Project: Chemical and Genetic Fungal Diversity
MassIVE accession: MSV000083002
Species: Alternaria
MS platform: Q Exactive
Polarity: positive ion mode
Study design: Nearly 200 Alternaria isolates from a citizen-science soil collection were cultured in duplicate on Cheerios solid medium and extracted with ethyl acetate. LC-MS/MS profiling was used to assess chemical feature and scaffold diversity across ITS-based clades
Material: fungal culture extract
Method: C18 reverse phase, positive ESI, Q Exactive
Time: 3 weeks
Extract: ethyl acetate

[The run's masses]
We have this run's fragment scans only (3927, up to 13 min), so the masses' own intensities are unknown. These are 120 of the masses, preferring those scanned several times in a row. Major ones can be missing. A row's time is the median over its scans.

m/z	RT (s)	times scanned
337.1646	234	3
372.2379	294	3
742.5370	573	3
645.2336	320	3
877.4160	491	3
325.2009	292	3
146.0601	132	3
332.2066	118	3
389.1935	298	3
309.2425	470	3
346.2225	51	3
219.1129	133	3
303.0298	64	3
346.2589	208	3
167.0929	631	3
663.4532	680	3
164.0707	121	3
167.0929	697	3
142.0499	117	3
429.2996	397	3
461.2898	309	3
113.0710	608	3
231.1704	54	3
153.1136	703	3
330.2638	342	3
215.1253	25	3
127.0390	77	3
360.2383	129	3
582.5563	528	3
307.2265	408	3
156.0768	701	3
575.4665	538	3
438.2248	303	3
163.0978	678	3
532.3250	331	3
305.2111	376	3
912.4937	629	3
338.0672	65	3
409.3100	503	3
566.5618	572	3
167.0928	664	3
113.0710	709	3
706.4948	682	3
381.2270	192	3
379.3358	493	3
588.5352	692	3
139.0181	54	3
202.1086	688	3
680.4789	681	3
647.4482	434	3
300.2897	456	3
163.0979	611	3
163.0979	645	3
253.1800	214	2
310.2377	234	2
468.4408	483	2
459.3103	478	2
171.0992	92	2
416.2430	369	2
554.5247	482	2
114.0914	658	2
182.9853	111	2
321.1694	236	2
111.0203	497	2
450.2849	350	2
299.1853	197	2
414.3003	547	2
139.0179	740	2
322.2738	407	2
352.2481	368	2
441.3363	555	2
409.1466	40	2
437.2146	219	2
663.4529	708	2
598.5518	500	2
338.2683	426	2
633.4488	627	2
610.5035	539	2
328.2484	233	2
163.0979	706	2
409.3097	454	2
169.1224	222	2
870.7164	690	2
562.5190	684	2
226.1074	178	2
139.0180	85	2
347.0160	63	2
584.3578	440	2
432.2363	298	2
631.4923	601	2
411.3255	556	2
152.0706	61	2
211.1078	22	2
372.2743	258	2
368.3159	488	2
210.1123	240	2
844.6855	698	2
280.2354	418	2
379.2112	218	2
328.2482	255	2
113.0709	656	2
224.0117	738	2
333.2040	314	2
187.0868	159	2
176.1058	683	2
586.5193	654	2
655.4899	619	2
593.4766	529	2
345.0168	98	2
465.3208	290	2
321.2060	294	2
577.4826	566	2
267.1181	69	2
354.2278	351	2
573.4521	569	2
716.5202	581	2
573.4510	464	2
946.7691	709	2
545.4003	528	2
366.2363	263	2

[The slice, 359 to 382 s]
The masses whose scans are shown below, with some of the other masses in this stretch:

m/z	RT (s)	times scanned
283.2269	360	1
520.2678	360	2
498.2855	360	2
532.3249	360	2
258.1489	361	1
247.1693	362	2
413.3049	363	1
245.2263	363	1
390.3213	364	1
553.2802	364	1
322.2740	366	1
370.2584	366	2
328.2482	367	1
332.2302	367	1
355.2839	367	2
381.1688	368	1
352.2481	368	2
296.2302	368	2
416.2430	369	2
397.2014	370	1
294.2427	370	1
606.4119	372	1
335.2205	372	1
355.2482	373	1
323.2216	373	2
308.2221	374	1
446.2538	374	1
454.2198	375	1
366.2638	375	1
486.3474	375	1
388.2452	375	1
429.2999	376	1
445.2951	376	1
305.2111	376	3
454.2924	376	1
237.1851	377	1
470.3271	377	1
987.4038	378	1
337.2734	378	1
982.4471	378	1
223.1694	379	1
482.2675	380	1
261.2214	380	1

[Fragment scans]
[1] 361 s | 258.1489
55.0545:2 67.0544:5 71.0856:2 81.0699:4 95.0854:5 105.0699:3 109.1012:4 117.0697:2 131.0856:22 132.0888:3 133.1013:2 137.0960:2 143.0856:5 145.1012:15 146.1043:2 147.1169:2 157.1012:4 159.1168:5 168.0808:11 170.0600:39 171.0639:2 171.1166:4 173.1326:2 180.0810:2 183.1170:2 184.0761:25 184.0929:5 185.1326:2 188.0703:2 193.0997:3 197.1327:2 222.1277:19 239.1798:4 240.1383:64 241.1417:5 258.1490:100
Formula only (level 4): C16H19NO2, [M+H]+.
Annotated peaks:
- 67.0544: C5H7+
- 81.0699: C6H9+
- 95.0854: C7H11+
- 105.0699: C8H9+
- 109.1012: C8H13+
- 131.0856: C10H11+
- 143.0856: C11H11+
- 145.1012: C11H13+
- 157.1012: C12H13+
- 159.1168: C12H15+ (C4H5NO2 lost)
- 168.0808: C12H10N+ (C4H10O2 lost)
- 170.0600: C11H8NO+ (C5H12O lost)
- 171.1166: C13H15+ (C3H5NO2 lost)
- 184.0761: C12H10NO+ (C4H10O lost)
- 222.1277: C16H16N+ (2 H2O lost)
- 240.1383: C16H18NO+ (H2O lost)
- 258.1490: C16H20NO2+ (precursor)

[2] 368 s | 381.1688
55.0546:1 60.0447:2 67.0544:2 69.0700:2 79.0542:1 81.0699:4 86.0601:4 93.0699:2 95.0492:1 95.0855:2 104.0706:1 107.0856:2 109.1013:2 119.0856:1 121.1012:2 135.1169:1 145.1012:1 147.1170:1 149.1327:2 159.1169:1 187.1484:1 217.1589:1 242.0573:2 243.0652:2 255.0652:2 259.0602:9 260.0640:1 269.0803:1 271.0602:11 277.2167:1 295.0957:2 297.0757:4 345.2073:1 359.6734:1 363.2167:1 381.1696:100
Formula candidates: C15H29N2O7S+ 0.61. If C15H29N2O7S+: fragments: 297.0757 C9H17N2O7S+, 295.0957 C10H19N2O6S+, 271.0602 C7H15N2O7S+, 269.0803 C8H17N2O6S+, 259.0602 C6H15N2O7S+, 255.0652 C7H15N2O6S+, 243.0652 C6H15N2O6S+, 187.1484 C14H19+, 159.1169 C12H15+, 149.1327 C11H17+, 145.1012 C11H13+, 119.0856 C9H11+, 109.1013 C8H13+, 107.0856 C8H11+, 104.0706 C4H10NO2+, 95.0855 C7H11+, 95.0492 C6H7O+, 93.0699 C7H9+, 86.0601 C4H8NO+, 81.0699 C6H9+, 79.0542 C6H7+, 69.0700 C5H9+, 67.0544 C5H7+, 60.0447 C2H6NO+, 55.0546 C4H7+.

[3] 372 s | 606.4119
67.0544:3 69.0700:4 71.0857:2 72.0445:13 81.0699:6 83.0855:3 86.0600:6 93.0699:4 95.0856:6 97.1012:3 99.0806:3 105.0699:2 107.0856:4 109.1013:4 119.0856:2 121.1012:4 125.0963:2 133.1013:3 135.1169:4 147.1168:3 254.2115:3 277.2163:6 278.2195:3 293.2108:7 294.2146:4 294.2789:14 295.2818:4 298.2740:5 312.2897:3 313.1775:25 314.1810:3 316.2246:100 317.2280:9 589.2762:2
By mass alone: 95.0856 C7H11+, 86.0600 C4H8NO+, 81.0699 C6H9+, 72.0445 C3H6NO+.

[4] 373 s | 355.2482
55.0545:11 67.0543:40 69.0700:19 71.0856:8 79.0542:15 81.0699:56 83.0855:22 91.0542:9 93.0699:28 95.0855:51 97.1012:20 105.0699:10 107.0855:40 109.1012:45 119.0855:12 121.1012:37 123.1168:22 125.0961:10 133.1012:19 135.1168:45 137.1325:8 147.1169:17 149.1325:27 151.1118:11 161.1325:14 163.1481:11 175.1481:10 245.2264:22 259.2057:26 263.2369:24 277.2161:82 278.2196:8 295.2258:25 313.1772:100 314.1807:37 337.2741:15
Ion C20H35O5+, likely [M+H]+ of C20H34O5; structure open. Estimated probability 0.80.
Annotated peaks:
- 55.0545: C4H7+
- 67.0543: C5H7+
- 69.0700: C5H9+
- 71.0856: C5H11+
- 79.0542: C6H7+
- 81.0699: C6H9+
- 83.0855: C6H11+
- 91.0542: C7H7+
- 93.0699: C7H9+
- 95.0855: C7H11+
- 97.1012: C7H13+
- 105.0699: C8H9+
- 107.0855: C8H11+
- 109.1012: C8H13+
- 119.0855: C9H11+
- 123.1168: C9H15+
- 125.0961: C8H13O+
- 137.1325: C10H17+
- 149.1325: C11H17+
- 151.1118: C10H15O+
- 161.1325: C12H17+
- 163.1481: C12H19+
- 175.1481: C13H19+
- 245.2264: C18H29+
- 259.2057: C18H27O+
- 263.2369: C18H31O+ (C2H4O4 lost)
- 277.2161: C18H29O2+ (C2H6O3 lost)

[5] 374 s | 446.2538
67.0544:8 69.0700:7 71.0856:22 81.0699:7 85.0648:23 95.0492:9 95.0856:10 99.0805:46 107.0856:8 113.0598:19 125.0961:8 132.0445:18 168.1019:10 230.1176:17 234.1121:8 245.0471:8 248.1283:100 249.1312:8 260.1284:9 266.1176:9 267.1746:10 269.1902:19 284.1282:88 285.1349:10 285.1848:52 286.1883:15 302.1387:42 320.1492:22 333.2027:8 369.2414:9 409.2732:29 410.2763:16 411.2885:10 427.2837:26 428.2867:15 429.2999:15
Ion C25H36NO6+, likely [M+H]+ of C25H35NO6; structure open. Estimated probability 0.76.
Annotated peaks:
- 67.0544: C5H7+
- 69.0700: C5H9+
- 71.0856: C5H11+
- 81.0699: C6H9+
- 85.0648: C5H9O+
- 95.0492: C6H7O+
- 95.0856: C7H11+
- 99.0805: C6H11O+
- 107.0856: C8H11+
- 113.0598: C6H9O2+
- 125.0961: C8H13O+
- 132.0445: C8H6NO+
- 168.1019: C9H14NO2+
- 230.1176: C14H16NO2+
- 234.1121: C13H16NO3+
- 248.1283: C14H18NO3+
- 260.1284: C15H18NO3+
- 267.1746: C19H23O+
- 269.1902: C19H25O+
- 284.1282: C17H18NO3+
- 285.1848: C19H25O2+
- 302.1387: C17H20NO4+
- 320.1492: C17H22NO5+
- 369.2414: C24H33O3+ (CH3NO3 lost)

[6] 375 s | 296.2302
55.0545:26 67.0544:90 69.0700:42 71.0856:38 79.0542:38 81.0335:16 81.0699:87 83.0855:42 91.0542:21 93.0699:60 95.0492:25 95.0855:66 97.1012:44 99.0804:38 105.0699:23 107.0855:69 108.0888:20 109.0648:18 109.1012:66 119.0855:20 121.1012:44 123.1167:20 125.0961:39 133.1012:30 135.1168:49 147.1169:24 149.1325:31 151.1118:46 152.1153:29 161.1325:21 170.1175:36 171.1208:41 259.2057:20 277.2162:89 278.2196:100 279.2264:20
Ion C18H31O3+, likely [M+H]+ of C18H30O3; structure open. Estimated probability 0.81. Likely class: Fatty Acyls. What was isolated is the M+1 isotope of that ion.

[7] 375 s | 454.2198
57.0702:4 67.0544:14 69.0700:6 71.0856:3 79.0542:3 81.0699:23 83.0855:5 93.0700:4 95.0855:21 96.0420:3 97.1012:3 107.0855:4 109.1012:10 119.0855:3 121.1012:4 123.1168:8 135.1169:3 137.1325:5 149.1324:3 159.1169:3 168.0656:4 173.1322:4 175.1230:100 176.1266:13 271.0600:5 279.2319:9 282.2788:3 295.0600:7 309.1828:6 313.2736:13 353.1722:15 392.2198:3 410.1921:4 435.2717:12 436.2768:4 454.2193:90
Ion C24H33NNaO6+, likely [M+Na]+ of C24H33NO6; structure open.

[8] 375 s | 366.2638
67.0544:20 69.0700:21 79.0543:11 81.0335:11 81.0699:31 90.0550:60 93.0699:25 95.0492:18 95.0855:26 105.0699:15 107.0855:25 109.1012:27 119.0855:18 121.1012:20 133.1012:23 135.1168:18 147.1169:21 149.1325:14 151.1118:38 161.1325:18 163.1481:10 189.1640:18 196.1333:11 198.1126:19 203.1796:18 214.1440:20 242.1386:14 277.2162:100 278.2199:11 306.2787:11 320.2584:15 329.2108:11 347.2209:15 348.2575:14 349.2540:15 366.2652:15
A weak lead: FA 18:3;O amide of alanine, C21H35NO4, [M+H]+. Estimated probability 0.70.
Annotated peaks:
- 67.0544: C5H7+
- 69.0700: C5H9+
- 79.0543: C6H7+
- 81.0335: C5H5O+
- 81.0699: C6H9+
- 90.0550: C3H8NO2+
- 93.0699: C7H9+
- 95.0492: C6H7O+
- 95.0855: C7H11+
- 105.0699: C8H9+
- 107.0855: C8H11+
- 109.1012: C8H13+
- 119.0855: C9H11+
- 149.1325: C11H17+
- 151.1118: C10H15O+
- 161.1325: C12H17+
- 163.1481: C12H19+
- 189.1640: C14H21+
- 196.1333: C11H18NO2+
- 198.1126: C10H16NO3+
- 203.1796: C15H23+
- 214.1440: C11H20NO3+
- 242.1386: C12H20NO4+
- 277.2162: C18H29O2+ (C3H7NO2 lost)
- 320.2584: C20H34NO2+ (CH2O2 lost)
- 366.2652: C21H36NO4+ (precursor)

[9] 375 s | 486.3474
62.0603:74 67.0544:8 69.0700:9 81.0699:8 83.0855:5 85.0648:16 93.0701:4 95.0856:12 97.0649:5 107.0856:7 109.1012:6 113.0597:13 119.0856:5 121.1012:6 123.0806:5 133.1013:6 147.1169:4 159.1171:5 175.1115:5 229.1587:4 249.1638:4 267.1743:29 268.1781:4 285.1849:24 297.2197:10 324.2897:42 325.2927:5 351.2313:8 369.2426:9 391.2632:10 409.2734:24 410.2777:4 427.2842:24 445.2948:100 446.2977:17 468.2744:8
By mass alone: 113.0597 C6H9O2+, 109.1012 C8H13+, 107.0856 C8H11+, 97.0649 C6H9O+, 95.0856 C7H11+, 85.0648 C5H9O+, 81.0699 C6H9+, 69.0700 C5H9+, 67.0544 C5H7+, 62.0603 C2H8NO+.

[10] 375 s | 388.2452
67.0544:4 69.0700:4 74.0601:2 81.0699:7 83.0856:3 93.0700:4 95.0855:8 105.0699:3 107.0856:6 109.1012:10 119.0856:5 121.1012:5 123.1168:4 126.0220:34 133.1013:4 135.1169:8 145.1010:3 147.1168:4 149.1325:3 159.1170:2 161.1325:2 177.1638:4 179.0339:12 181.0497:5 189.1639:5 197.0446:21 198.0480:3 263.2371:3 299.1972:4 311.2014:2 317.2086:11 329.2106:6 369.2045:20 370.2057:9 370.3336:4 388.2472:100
Appears at about the same time as scan 8, and the two masses fit one molecule, C21H35NO4, as [M+H]+ there and [M+Na]+ here. That would make the ion C21H35NNaO4+.
Annotated peaks:
- 67.0544: C5H7+
- 69.0700: C5H9+
- 74.0601: C3H8NO+
- 81.0699: C6H9+
- 83.0856: C6H11+
- 93.0700: C7H9+
- 95.0855: C7H11+
- 105.0699: C8H9+
- 107.0856: C8H11+
- 109.1012: C8H13+
- 119.0856: C9H11+
- 123.1168: C9H15+
- 145.1010: C11H13+
- 149.1325: C11H17+
- 159.1170: C12H15+
- 161.1325: C12H17+
- 177.1638: C13H21+
- 179.0339: C9H7O4+
- 181.0497: C9H9O4+
- 189.1639: C14H21+
- 263.2371: C18H31O+
- 311.2014: C21H27O2+
- 317.2086: C18H30NaO3+ (C3H5NO lost)
- 329.2106: C21H29O3+
- 388.2472: C21H35NNaO4+ (precursor)

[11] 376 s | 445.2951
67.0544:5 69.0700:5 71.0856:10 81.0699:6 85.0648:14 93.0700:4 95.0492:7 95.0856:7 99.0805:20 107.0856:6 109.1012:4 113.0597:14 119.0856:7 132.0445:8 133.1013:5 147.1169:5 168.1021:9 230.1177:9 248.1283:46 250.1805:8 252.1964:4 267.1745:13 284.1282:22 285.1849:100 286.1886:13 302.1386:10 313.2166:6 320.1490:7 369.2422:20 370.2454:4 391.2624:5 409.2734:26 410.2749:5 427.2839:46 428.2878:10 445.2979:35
Ion C27H41O5+, likely [M+H]+ of C27H40O5; structure open. Estimated probability 0.78. Likely class: Steroids and steroid derivatives.
Annotated peaks:
- 67.0544: C5H7+
- 69.0700: C5H9+
- 71.0856: C5H11+
- 81.0699: C6H9+
- 85.0648: C5H9O+
- 93.0700: C7H9+
- 95.0492: C6H7O+
- 95.0856: C7H11+
- 99.0805: C6H11O+
- 107.0856: C8H11+
- 109.1012: C8H13+
- 113.0597: C6H9O2+
- 119.0856: C9H11+
- 267.1745: C19H23O+
- 285.1849: C19H25O2+
- 313.2166: C21H29O2+
- 369.2422: C24H33O3+ (C3H8O2 lost)
- 391.2624: C27H35O2+ (3 H2O lost)
- 409.2734: C27H37O3+ (2 H2O lost)
- 427.2839: C27H39O4+ (H2O lost)
- 445.2979: C27H41O5+ (precursor)

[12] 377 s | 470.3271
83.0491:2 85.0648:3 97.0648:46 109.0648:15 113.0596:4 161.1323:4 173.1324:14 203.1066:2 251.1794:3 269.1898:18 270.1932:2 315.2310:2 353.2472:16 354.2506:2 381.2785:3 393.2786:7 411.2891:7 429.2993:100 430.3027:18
Best ion formula, uncertain: C29H44NO4+. This ion alone may not settle the call. Estimated probability 0.89.
Annotated peaks:
- 97.0648: C6H9O+
- 109.0648: C7H9O+
- 173.1324: C13H17+
- 269.1898: C19H25O+
- 353.2472: C24H33O2+
- 393.2786: C27H37O2+ (C2H7NO2 lost)
- 411.2891: C27H39O3+ (C2H5NO lost)
- 429.2993: C27H41O4+ (C2H3N lost)

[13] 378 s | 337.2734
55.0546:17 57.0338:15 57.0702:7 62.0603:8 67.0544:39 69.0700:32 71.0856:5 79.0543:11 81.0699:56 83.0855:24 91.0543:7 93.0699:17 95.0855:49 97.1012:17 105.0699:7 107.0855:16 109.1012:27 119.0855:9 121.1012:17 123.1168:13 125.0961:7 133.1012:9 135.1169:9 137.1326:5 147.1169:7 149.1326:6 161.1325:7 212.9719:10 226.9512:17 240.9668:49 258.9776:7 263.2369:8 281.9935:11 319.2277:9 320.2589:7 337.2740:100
A weak lead: MG 18:2, C21H38O4, [M+H-H2O]+. Estimated probability 0.63.
Annotated peaks:
- 55.0546: C4H7+
- 57.0338: C3H5O+
- 57.0702: C4H9+
- 67.0544: C5H7+
- 69.0700: C5H9+
- 71.0856: C5H11+
- 79.0543: C6H7+
- 81.0699: C6H9+
- 83.0855: C6H11+
- 91.0543: C7H7+
- 93.0699: C7H9+
- 95.0855: C7H11+
- 97.1012: C7H13+
- 105.0699: C8H9+
- 107.0855: C8H11+
- 109.1012: C8H13+
- 119.0855: C9H11+
- 123.1168: C9H15+
- 125.0961: C8H13O+
- 137.1326: C10H17+
- 149.1326: C11H17+
- 161.1325: C12H17+
- 263.2369: C18H31O+ (C3H6O2 lost)
- 337.2740: C21H37O3+ (precursor)

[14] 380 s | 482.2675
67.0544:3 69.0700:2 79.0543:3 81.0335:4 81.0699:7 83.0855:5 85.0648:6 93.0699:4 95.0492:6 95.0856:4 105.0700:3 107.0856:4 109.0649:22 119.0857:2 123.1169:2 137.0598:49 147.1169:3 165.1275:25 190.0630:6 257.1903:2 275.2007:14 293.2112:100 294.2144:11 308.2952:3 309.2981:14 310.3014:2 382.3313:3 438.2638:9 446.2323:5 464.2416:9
By mass alone: 165.1275 C11H17O+, 137.0598 C8H9O2+, 109.0649 C7H9O+, 95.0492 C6H7O+, 85.0648 C5H9O+, 81.0699 C6H9+.

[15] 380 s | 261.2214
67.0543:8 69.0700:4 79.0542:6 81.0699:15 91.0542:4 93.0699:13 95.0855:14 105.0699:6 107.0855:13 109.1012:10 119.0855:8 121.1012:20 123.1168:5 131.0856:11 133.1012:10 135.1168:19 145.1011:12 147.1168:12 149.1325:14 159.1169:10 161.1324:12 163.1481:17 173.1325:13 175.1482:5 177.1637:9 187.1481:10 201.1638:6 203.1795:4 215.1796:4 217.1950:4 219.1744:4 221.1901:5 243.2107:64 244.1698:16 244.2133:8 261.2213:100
A weak lead: FA 18:3, C18H30O2, [M+H-H2O]+. Estimated probability 0.53.
Annotated peaks:
- 67.0543: C5H7+
- 69.0700: C5H9+
- 79.0542: C6H7+
- 81.0699: C6H9+
- 91.0542: C7H7+
- 93.0699: C7H9+
- 95.0855: C7H11+
- 105.0699: C8H9+
- 107.0855: C8H11+
- 109.1012: C8H13+
- 119.0855: C9H11+
- 123.1168: C9H15+
- 131.0856: C10H11+
- 145.1011: C11H13+
- 149.1325: C11H17+
- 159.1169: C12H15+
- 161.1324: C12H17+
- 163.1481: C12H19+ (C6H10O lost)
- 173.1325: C13H17+ (C5H12O lost)
- 175.1482: C13H19+ (C5H10O lost)
- 177.1637: C13H21+ (C5H8O lost)
- 187.1481: C14H19+ (C4H10O lost)
- 201.1638: C15H21+ (C3H8O lost)
- 203.1795: C15H23+ (C3H6O lost)
- 215.1796: C16H23+ (C2H6O lost)
- 217.1950: C16H25+ (C2H4O lost)
- 219.1744: C15H23O+ (C3H6 lost)
- 221.1901: C15H25O+ (C3H4 lost)
- 243.2107: C18H27+ (H2O lost)
- 261.2213: C18H29O+ (precursor)

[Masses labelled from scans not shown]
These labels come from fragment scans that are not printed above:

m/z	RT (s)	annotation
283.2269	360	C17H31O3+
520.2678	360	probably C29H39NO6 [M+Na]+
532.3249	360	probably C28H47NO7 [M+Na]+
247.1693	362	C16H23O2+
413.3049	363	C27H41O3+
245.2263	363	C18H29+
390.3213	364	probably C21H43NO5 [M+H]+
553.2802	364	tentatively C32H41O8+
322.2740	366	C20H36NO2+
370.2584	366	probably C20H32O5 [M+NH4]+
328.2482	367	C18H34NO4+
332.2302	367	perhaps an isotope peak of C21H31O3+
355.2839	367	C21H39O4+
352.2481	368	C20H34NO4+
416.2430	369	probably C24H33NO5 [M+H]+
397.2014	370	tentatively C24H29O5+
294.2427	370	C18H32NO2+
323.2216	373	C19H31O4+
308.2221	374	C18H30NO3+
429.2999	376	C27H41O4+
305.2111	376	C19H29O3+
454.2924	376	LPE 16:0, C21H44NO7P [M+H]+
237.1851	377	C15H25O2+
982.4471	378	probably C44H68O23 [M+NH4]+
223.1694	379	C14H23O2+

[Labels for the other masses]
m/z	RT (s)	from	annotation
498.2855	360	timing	probably [M+H]+ of the molecule that gives 520.2678 (C29H39NO6)
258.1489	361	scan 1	probably C16H19NO2 [M+H]+
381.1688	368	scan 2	unlabelled
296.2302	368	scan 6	perhaps an isotope peak of C18H31O3+
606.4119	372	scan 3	unlabelled
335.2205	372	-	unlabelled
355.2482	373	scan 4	probably C20H34O5 [M+H]+
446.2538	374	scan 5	probably C25H35NO6 [M+H]+
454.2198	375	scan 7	probably C24H33NO6 [M+Na]+
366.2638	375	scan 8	tentatively FA 18:3;O amide of alanine, C21H35NO4 [M+H]+
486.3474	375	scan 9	unlabelled
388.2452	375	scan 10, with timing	probably [M+Na]+ of the molecule that gives 366.2638 (tentatively FA 18:3;O amide of alanine)
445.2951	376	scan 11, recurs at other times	probably C27H40O5 [M+H]+ (perhaps background, or a peak's tail)
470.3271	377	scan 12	tentatively C29H44NO4+
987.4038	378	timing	probably [M+Na]+ of the molecule that gives 982.4471 (C44H68O23)
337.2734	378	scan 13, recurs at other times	tentatively MG 18:2, C21H38O4 [M+H-H2O]+ (perhaps background, or a peak's tail)
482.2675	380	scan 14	unlabelled
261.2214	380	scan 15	tentatively FA 18:3, C18H30O2 [M+H-H2O]+

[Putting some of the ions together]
- At 360 s, 2 masses probably come from one molecule, C29H39NO6: 520.2678 [M+Na]+ and 498.2855 [M+H]+.
- At 375 s, 2 masses probably come from one molecule, tentatively FA 18:3;O amide of alanine (C21H35NO4): 366.2638 [M+H]+ and 388.2452 [M+Na]+.
- At 378 s, 2 masses probably come from one molecule, C44H68O23: 982.4471 [M+NH4]+ and 987.4038 [M+Na]+.